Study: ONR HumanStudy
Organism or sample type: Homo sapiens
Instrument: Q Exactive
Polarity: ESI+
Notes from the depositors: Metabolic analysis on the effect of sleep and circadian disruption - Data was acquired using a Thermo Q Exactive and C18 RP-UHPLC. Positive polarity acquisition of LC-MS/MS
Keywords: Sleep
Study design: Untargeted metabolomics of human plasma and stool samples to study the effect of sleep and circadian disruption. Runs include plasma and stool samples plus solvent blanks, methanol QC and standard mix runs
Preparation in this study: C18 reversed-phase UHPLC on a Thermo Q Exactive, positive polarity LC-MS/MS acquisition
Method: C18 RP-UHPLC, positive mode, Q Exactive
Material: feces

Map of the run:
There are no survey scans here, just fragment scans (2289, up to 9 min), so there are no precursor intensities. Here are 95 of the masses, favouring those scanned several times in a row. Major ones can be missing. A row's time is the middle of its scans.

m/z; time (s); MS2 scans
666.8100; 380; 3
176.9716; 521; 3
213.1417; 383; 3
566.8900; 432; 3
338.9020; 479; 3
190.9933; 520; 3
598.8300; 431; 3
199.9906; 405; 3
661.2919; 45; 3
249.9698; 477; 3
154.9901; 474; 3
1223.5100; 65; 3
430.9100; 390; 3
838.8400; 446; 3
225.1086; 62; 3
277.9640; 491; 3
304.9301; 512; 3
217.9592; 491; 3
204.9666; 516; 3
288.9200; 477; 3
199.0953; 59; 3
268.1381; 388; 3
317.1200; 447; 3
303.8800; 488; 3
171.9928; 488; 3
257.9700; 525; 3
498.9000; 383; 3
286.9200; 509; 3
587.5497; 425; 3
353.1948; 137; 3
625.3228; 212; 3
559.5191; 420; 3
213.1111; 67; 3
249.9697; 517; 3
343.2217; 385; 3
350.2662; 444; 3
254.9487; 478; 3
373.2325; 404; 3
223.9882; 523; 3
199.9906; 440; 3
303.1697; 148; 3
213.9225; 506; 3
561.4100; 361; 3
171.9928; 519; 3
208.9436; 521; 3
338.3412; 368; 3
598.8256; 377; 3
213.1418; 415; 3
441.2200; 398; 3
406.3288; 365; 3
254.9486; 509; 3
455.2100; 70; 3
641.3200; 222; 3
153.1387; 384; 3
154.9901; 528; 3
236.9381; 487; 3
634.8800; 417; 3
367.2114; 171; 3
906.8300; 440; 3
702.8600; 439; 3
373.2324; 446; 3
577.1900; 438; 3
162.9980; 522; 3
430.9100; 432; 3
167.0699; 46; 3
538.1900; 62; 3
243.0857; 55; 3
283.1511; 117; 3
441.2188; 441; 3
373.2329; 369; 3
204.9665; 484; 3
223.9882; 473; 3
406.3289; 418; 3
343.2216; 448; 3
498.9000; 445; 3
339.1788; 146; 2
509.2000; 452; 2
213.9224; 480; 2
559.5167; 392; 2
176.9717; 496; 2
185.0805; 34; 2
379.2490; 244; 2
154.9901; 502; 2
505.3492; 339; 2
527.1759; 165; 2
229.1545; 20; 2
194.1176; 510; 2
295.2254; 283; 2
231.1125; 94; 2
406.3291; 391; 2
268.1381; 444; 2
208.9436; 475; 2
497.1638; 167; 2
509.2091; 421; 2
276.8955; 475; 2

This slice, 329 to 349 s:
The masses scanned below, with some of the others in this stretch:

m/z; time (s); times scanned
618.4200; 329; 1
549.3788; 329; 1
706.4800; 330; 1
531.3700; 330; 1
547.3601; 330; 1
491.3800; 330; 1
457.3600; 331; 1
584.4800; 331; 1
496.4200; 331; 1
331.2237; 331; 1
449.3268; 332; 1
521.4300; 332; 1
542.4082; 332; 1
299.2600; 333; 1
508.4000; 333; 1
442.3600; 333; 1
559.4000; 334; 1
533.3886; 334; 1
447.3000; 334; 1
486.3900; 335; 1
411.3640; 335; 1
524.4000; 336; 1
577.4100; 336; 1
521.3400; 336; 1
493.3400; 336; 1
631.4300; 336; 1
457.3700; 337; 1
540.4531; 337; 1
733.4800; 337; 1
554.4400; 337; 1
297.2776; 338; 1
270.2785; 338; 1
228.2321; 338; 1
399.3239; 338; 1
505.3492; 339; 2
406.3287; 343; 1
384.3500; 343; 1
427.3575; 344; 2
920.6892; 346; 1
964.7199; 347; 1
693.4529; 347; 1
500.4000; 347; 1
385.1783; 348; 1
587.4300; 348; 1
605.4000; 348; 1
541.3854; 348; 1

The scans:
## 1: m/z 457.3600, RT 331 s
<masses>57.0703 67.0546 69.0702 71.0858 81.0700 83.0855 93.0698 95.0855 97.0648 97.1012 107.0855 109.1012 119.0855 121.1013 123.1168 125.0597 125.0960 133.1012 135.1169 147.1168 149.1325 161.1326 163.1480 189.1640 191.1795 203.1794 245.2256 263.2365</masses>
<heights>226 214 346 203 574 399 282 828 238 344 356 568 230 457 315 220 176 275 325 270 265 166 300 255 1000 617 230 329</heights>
Fragments with one fitting formula: 163.1480 C12H19+, 161.1326 C12H17+, 149.1325 C11H17+, 147.1168 C11H15+, 135.1169 C10H15+, 133.1012 C10H13+, 123.1168 C9H15+, 121.1013 C9H13+, 119.0855 C9H11+, 109.1012 C8H13+, 107.0855 C8H11+, 97.1012 C7H13+, 95.0855 C7H11+, 93.0698 C7H9+, 83.0855 C6H11+, 81.0700 C6H9+, 71.0858 C5H11+, 69.0702 C5H9+, 67.0546 C5H7+, 57.0703 C4H9+.

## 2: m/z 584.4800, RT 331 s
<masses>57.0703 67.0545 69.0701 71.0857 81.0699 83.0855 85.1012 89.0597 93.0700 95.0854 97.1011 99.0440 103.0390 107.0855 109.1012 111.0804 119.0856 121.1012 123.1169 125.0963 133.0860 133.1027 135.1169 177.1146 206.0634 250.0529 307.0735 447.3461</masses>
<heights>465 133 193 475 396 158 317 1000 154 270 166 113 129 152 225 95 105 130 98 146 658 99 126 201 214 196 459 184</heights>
Fragments with one fitting formula: 135.1169 C10H15+, 123.1169 C9H15+, 121.1012 C9H13+, 119.0856 C9H11+, 109.1012 C8H13+, 107.0855 C8H11+, 103.0390 C4H7O3+, 97.1011 C7H13+, 95.0854 C7H11+, 93.0700 C7H9+, 89.0597 C4H9O2+, 85.1012 C6H13+, 83.0855 C6H11+, 81.0699 C6H9+, 71.0857 C5H11+, 69.0701 C5H9+, 67.0545 C5H7+, 57.0703 C4H9+. Commonly read as 89.0597 (polyethylene glycol unit), though other structures fit.

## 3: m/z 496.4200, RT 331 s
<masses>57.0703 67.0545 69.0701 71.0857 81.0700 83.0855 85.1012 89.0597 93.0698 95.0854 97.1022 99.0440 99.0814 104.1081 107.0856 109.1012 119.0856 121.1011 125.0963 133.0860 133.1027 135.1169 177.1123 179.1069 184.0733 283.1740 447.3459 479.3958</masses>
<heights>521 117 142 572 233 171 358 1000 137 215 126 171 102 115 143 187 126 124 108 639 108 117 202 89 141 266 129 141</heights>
Tentatively 3,6,9,12,15,18-Hexaoxadotriacontan-1-ol, CCCCCCCCCCCCCCOCCOCCOCCOCCOCCOCCO or a related isomer (C26H54O7, [M+NH4]+). Class: Organooxygen compounds.
Peak assignments:
- 57.0703 C4H9+
- 67.0545 C5H7+
- 69.0701 C5H9+
- 71.0857 C5H11+
- 81.0700 C6H9+
- 83.0855 C6H11+
- 85.1012 C6H13+
- 93.0698 C7H9+
- 95.0854 C7H11+
- 97.1022 C7H13+
- 99.0440 C5H7O2+
- 99.0814 C6H11O+
- 107.0856 C8H11+
- 109.1012 C8H13+
- 119.0856 C9H11+
- 121.1011 C9H13+
- 135.1169 C10H15+
- 179.1069 C11H15O2+
- 283.1740 C12H27O7+
- 479.3958 C26H55O7+ (NH3 lost)

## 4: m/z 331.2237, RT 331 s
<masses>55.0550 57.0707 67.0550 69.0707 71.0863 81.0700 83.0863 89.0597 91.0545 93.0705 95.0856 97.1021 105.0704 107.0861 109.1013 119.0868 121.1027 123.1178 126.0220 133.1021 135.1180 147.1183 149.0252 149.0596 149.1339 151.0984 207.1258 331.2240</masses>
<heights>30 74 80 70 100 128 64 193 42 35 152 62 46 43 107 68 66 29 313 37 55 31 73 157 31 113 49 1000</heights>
Ion formula C19H32NaO3+; adduct and structure open. This ion alone may not settle the call.
Peak assignments:
- 55.0550 C4H7+
- 57.0707 C4H9+
- 67.0550 C5H7+
- 69.0707 C5H9+
- 71.0863 C5H11+
- 81.0700 C6H9+
- 83.0863 C6H11+
- 91.0545 C7H7+
- 93.0705 C7H9+
- 95.0856 C7H11+
- 97.1021 C7H13+
- 105.0704 C8H9+
- 107.0861 C8H11+
- 109.1013 C8H13+
- 123.1178 C9H15+
- 133.1021 C10H13+ (C9H19NaO3 lost)
- 149.0596 C9H9O2+
- 331.2240 C19H32NaO3+ (precursor)

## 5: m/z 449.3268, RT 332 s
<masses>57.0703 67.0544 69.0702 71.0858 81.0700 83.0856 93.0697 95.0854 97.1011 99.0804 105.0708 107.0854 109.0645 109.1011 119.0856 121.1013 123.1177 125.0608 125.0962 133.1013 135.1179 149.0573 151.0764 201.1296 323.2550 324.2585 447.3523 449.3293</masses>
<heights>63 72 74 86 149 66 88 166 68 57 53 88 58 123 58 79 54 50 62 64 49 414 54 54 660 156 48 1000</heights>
Fragments with one fitting formula: 133.1013 C10H13+, 123.1177 C9H15+, 121.1013 C9H13+, 119.0856 C9H11+, 109.1011 C8H13+, 107.0854 C8H11+, 105.0708 C8H9+, 97.1011 C7H13+, 95.0854 C7H11+, 93.0697 C7H9+, 83.0856 C6H11+, 81.0700 C6H9+, 71.0858 C5H11+, 69.0702 C5H9+, 67.0544 C5H7+, 57.0703 C4H9+.

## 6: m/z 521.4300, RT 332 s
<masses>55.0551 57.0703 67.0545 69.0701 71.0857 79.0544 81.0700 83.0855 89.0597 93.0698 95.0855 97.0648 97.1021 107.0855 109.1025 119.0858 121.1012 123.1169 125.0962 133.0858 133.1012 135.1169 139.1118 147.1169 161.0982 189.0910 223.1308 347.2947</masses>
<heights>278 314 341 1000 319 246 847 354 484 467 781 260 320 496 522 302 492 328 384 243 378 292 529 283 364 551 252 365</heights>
Fragments with one fitting formula: 147.1169 C11H15+, 135.1169 C10H15+, 133.1012 C10H13+, 123.1169 C9H15+, 121.1012 C9H13+, 119.0858 C9H11+, 107.0855 C8H11+, 97.1021 C7H13+, 95.0855 C7H11+, 93.0698 C7H9+, 89.0597 C4H9O2+, 83.0855 C6H11+, 81.0700 C6H9+, 79.0544 C6H7+, 71.0857 C5H11+, 69.0701 C5H9+, 67.0545 C5H7+, 57.0703 C4H9+, 55.0551 C4H7+. Commonly read as 89.0597 (polyethylene glycol unit), though other structures fit. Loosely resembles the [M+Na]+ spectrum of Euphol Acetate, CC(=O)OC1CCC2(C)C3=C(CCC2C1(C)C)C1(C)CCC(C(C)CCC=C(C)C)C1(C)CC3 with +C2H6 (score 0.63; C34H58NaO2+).

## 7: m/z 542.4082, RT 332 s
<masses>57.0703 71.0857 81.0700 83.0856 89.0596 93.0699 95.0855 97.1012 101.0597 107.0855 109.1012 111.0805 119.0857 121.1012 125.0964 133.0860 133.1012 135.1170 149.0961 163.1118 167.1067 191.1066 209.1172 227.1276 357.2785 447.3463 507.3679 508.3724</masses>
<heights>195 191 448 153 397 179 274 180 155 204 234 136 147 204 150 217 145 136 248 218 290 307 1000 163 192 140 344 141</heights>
Fragments with one fitting formula: 135.1170 C10H15+, 133.1012 C10H13+, 121.1012 C9H13+, 119.0857 C9H11+, 109.1012 C8H13+, 107.0855 C8H11+, 97.1012 C7H13+, 95.0855 C7H11+, 93.0699 C7H9+, 89.0596 C4H9O2+, 83.0856 C6H11+, 81.0700 C6H9+, 71.0857 C5H11+, 57.0703 C4H9+. Commonly read as 89.0596 (polyethylene glycol unit), though other structures fit. Ranked ion formulas (unconfirmed): C30H56NO7+ 0.20.

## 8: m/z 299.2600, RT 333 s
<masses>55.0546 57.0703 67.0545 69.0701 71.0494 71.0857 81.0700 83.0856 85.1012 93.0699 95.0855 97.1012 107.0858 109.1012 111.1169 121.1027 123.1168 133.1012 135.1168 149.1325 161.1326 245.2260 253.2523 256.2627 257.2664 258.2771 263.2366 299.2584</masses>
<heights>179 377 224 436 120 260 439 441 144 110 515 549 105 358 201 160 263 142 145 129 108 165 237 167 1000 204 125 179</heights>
Ion formula C18H35O3+; adduct and structure open.
Peak assignments:
- 55.0546 C4H7+
- 57.0703 C4H9+
- 67.0545 C5H7+
- 69.0701 C5H9+
- 71.0494 C4H7O+
- 71.0857 C5H11+
- 81.0700 C6H9+
- 83.0856 C6H11+
- 85.1012 C6H13+
- 93.0699 C7H9+
- 95.0855 C7H11+
- 97.1012 C7H13+
- 107.0858 C8H11+
- 109.1012 C8H13+ (C10H22O3 lost)
- 111.1169 C8H15+ (C10H20O3 lost)
- 123.1168 C9H15+ (C9H20O3 lost)
- 133.1012 C10H13+
- 135.1168 C10H15+
- 149.1325 C11H17+
- 161.1326 C12H17+
- 245.2260 C18H29+ (3 H2O lost)
- 253.2523 C17H33O+ (CH2O2 lost)
- 263.2366 C18H31O+ (2 H2O lost)
- 299.2584 C18H35O3+ (precursor)
Candidates, with the chance of each:
- 0.11 FA 18:1+1O, CCCCCCCCC1OC1CCCCCCCC(=O)O as [M+H]+
- 0.04 6,7-dihydroxyoctadecanoic acid, CCCCCCCCCCCC(O)C(O)CCCCC(=O)O as [M+H-H2O]+
- 0.04 2,12-dihydroxyoctadecanoic acid, CCCCCCC(O)CCCCCCCCCC(O)C(=O)O as [M+H-H2O]+
- 0.81 none of these

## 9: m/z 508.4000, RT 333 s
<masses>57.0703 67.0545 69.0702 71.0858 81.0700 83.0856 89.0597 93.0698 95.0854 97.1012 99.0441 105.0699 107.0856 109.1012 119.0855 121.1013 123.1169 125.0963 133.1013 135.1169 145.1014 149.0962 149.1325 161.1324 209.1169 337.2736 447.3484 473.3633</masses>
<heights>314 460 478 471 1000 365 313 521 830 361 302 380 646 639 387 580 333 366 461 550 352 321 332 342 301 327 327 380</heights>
C30H54NO5+; most likely C30H50O5 as [M+NH4]+. No structure assigned.
Peak assignments:
- 57.0703 C4H9+
- 67.0545 C5H7+
- 69.0702 C5H9+
- 71.0858 C5H11+
- 81.0700 C6H9+
- 83.0856 C6H11+
- 93.0698 C7H9+
- 95.0854 C7H11+
- 97.1012 C7H13+
- 99.0441 C5H7O2+
- 105.0699 C8H9+
- 107.0856 C8H11+
- 109.1012 C8H13+
- 119.0855 C9H11+
- 121.1013 C9H13+
- 123.1169 C9H15+
- 133.1013 C10H13+
- 135.1169 C10H15+
- 145.1014 C11H13+
- 149.0962 C10H13O+
- 149.1325 C11H17+
- 161.1324 C12H17+
- 209.1169 C12H17O3+
- 337.2736 C21H37O3+ (C9H17NO2 lost)
- 447.3484 C28H47O4+ (C2H7NO lost)
- 473.3633 C30H49O4+ (H2O + NH3 lost)
Candidates for C30H50O5 [M+NH4]+, with the chance of each:
- 0.11 C=C(C)C1CCC2(C)C(CCC3C(C4(C)CCC(O)(C(C)(C)O)O4)CCC32C)C1(C)CCC(=O)O
- 0.08 C=C(C)C(CCC(C)(O)C1CCC2(C)C1CCC1C(C)(CCC(=O)O)C(C(=C)C)CCC12C)OO
- 0.81 none of these

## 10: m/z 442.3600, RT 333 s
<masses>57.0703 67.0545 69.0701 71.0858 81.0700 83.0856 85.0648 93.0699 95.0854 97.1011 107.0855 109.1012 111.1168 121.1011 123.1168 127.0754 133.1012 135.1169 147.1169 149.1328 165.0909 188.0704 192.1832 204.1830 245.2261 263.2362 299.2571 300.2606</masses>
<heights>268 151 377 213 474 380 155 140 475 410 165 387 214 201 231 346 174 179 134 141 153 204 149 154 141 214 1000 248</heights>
Fragments with one fitting formula: 149.1328 C11H17+, 147.1169 C11H15+, 135.1169 C10H15+, 133.1012 C10H13+, 123.1168 C9H15+, 121.1011 C9H13+, 111.1168 C8H15+, 109.1012 C8H13+, 107.0855 C8H11+, 97.1011 C7H13+, 95.0854 C7H11+, 93.0699 C7H9+, 83.0856 C6H11+, 81.0700 C6H9+, 71.0858 C5H11+, 69.0701 C5H9+, 67.0545 C5H7+, 57.0703 C4H9+.

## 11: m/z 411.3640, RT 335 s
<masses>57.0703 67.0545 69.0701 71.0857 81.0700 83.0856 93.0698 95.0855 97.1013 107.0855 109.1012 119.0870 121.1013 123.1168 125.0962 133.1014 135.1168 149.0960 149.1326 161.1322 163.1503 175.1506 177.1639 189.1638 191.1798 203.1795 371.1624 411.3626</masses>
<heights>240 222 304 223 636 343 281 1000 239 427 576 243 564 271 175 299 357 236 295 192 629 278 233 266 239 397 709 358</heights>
C29H47O+; most likely C29H46O as [M+H]+. No structure assigned.
Peak assignments:
- 57.0703 C4H9+
- 67.0545 C5H7+
- 69.0701 C5H9+
- 71.0857 C5H11+
- 81.0700 C6H9+
- 83.0856 C6H11+
- 93.0698 C7H9+
- 95.0855 C7H11+
- 97.1013 C7H13+
- 107.0855 C8H11+
- 109.1012 C8H13+
- 121.1013 C9H13+
- 123.1168 C9H15+
- 133.1014 C10H13+
- 135.1168 C10H15+
- 149.0960 C10H13O+
- 149.1326 C11H17+
- 161.1322 C12H17+
- 177.1639 C13H21+
- 189.1638 C14H21+
- 191.1798 C14H23+
- 203.1795 C15H23+
- 411.3626 C29H47O+ (precursor)

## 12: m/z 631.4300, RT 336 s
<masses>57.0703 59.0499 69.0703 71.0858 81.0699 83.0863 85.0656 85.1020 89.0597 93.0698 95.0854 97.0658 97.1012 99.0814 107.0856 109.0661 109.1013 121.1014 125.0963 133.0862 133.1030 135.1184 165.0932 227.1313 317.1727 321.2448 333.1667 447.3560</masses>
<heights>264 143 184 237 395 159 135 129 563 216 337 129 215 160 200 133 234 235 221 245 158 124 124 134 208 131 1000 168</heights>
Fragments with one fitting formula: 133.0862 C6H13O3+, 121.1014 C9H13+, 109.1013 C8H13+, 107.0856 C8H11+, 99.0814 C6H11O+, 97.1012 C7H13+, 95.0854 C7H11+, 93.0698 C7H9+, 89.0597 C4H9O2+, 85.1020 C6H13+, 85.0656 C5H9O+, 83.0863 C6H11+, 81.0699 C6H9+, 71.0858 C5H11+, 69.0703 C5H9+, 59.0499 C3H7O+, 57.0703 C4H9+. Commonly read as 133.0862 (polyethylene glycol unit), 89.0597 (polyethylene glycol unit), though other structures fit.

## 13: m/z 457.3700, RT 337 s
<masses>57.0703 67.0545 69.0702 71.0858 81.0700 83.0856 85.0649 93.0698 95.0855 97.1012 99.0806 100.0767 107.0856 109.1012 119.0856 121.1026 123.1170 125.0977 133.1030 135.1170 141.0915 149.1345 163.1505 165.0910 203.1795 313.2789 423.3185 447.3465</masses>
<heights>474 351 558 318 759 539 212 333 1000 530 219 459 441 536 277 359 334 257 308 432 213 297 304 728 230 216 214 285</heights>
Tentative composition C30H49O3+.
Peak assignments:
- 57.0703 C4H9+
- 67.0545 C5H7+
- 69.0702 C5H9+
- 71.0858 C5H11+
- 81.0700 C6H9+
- 83.0856 C6H11+
- 85.0649 C5H9O+
- 93.0698 C7H9+
- 95.0855 C7H11+
- 97.1012 C7H13+
- 99.0806 C6H11O+
- 107.0856 C8H11+
- 109.1012 C8H13+
- 119.0856 C9H11+
- 123.1170 C9H15+
- 135.1170 C10H15+
- 141.0915 C8H13O2+
- 165.0910 C10H13O2+
- 203.1795 C15H23+

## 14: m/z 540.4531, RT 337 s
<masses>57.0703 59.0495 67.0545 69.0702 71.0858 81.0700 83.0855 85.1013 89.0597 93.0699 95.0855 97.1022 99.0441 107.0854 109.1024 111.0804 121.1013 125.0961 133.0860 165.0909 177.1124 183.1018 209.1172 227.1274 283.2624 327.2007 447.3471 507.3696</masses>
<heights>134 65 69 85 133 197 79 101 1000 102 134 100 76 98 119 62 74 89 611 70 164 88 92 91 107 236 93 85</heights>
Fragments with one fitting formula: 121.1013 C9H13+, 107.0854 C8H11+, 97.1022 C7H13+, 95.0855 C7H11+, 93.0699 C7H9+, 89.0597 C4H9O2+, 85.1013 C6H13+, 83.0855 C6H11+, 81.0700 C6H9+, 71.0858 C5H11+, 69.0702 C5H9+, 67.0545 C5H7+, 59.0495 C3H7O+, 57.0703 C4H9+. Commonly read as 89.0597 (polyethylene glycol unit), though other structures fit.

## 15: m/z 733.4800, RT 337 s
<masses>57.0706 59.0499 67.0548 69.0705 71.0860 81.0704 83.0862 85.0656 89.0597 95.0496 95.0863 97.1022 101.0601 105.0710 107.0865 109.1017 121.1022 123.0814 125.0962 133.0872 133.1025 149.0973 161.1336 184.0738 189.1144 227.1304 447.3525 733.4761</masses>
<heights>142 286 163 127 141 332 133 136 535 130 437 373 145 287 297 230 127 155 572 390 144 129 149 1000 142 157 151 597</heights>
Fragments with one fitting formula: 121.1022 C9H13+, 109.1017 C8H13+, 107.0865 C8H11+, 101.0601 C5H9O2+, 97.1022 C7H13+, 95.0863 C7H11+, 95.0496 C6H7O+, 89.0597 C4H9O2+, 85.0656 C5H9O+, 83.0862 C6H11+, 81.0704 C6H9+, 71.0860 C5H11+, 69.0705 C5H9+, 67.0548 C5H7+, 59.0499 C3H7O+, 57.0706 C4H9+. Commonly read as 89.0597 (polyethylene glycol unit), though other structures fit.

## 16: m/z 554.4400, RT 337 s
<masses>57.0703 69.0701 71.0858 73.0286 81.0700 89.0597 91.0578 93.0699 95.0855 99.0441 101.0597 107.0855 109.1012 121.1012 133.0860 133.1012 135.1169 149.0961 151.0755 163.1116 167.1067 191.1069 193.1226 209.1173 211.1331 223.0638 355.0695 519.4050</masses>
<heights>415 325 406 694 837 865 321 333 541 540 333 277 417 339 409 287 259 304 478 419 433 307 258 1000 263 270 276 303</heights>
C32H60NO6+; most likely C32H56O6 as [M+NH4]+. No structure assigned. A better scan would help confirm this.
Peak assignments:
- 57.0703 C4H9+
- 69.0701 C5H9+
- 71.0858 C5H11+
- 73.0286 C3H5O2+
- 81.0700 C6H9+
- 93.0699 C7H9+
- 95.0855 C7H11+
- 99.0441 C5H7O2+
- 101.0597 C5H9O2+
- 107.0855 C8H11+
- 109.1012 C8H13+
- 121.1012 C9H13+
- 133.1012 C10H13+
- 135.1169 C10H15+
- 149.0961 C10H13O+
- 151.0755 C9H11O2+
- 163.1116 C11H15O+
- 167.1067 C10H15O2+
- 191.1069 C12H15O2+
- 193.1226 C12H17O2+
- 209.1173 C12H17O3+
- 211.1331 C12H19O3+
- 519.4050 C32H55O5+ (H2O + NH3 lost)

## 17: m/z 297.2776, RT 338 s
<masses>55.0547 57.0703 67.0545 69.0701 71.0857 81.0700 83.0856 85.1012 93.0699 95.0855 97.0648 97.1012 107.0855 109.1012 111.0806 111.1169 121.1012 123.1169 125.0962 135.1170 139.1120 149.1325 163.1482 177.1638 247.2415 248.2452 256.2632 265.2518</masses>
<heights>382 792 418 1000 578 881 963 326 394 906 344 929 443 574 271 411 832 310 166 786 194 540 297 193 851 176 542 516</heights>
A weak lead: FA 18:1 methyl ester, C19H36O2, [M+H]+.
Peak assignments:
- 55.0547 C4H7+
- 57.0703 C4H9+
- 67.0545 C5H7+
- 69.0701 C5H9+
- 71.0857 C5H11+
- 81.0700 C6H9+
- 83.0856 C6H11+
- 85.1012 C6H13+
- 93.0699 C7H9+
- 95.0855 C7H11+
- 97.0648 C6H9O+
- 97.1012 C7H13+
- 107.0855 C8H11+
- 109.1012 C8H13+ (C11H24O2 lost)
- 111.0806 C7H11O+ (C12H26O lost)
- 111.1169 C8H15+ (C11H22O2 lost)
- 121.1012 C9H13+
- 123.1169 C9H15+ (C10H22O2 lost)
- 135.1170 C10H15+
- 139.1120 C9H15O+ (C10H22O lost)
- 149.1325 C11H17+
- 163.1482 C12H19+
- 247.2415 C18H31+
- 265.2518 C18H33O+ (CH4O lost)

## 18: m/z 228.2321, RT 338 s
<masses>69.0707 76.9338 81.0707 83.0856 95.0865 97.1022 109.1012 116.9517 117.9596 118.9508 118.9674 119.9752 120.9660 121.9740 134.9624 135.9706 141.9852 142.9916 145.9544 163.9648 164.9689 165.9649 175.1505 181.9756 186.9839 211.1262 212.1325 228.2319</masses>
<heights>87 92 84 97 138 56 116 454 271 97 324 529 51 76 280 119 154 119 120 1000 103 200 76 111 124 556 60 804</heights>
Ion formula C14H30NO+; adduct and structure open. A better scan would help confirm this. Much of the strong signal is not assigned to this ion.

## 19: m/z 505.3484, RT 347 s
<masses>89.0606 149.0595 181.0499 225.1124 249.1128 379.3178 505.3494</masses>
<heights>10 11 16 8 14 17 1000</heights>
C28H50NaO6+; most likely C28H50O6 as [M+Na]+. No structure assigned. A better scan would help confirm this.
Peak assignments:
- 149.0595 C9H9O2+
- 181.0499 C9H9O4+
- 225.1124 C12H17O4+
- 249.1128 C14H17O4+
- 379.3178 C22H44NaO3+ (C6H6O3 lost)
- 505.3494 C28H50NaO6+ (precursor)

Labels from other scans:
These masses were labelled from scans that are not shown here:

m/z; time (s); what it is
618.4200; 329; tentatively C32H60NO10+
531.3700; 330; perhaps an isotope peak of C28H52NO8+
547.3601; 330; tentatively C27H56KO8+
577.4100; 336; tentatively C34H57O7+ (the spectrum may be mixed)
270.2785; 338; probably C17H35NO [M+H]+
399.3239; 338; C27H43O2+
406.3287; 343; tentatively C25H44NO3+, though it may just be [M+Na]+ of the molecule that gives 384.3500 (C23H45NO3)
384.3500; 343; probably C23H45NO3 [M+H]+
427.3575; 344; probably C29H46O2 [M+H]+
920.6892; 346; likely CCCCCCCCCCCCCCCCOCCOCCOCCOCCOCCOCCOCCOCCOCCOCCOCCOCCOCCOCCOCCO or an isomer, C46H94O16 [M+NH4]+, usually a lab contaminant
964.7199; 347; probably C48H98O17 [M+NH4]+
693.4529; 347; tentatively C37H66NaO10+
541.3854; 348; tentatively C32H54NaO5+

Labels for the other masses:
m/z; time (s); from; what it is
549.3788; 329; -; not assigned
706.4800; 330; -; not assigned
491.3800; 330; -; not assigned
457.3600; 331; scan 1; not assigned
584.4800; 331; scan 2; not assigned
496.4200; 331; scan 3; tentatively 3,6,9,12,15,18-Hexaoxadotriacontan-1-ol or an isomer, C26H54O7 [M+NH4]+, usually a lab contaminant
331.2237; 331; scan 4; probably C19H32NaO3+
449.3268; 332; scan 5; not assigned
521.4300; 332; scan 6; not assigned
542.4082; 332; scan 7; not assigned
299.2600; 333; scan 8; C18H35O3+
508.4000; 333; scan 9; probably C30H50O5 [M+NH4]+
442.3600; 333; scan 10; not assigned
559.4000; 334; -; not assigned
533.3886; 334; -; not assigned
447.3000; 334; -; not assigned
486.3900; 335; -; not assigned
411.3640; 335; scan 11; probably C29H46O [M+H]+
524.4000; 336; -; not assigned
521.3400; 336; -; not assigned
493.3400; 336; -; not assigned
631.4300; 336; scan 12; not assigned
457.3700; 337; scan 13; tentatively C30H49O3+
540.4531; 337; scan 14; not assigned
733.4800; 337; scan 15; not assigned
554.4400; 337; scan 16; probably C32H56O6 [M+NH4]+
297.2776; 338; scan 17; tentatively FA 18:1 methyl ester, C19H36O2 [M+H]+
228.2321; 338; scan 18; probably C14H30NO+ (the spectrum may be mixed)
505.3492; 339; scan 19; probably C28H50O6 [M+Na]+
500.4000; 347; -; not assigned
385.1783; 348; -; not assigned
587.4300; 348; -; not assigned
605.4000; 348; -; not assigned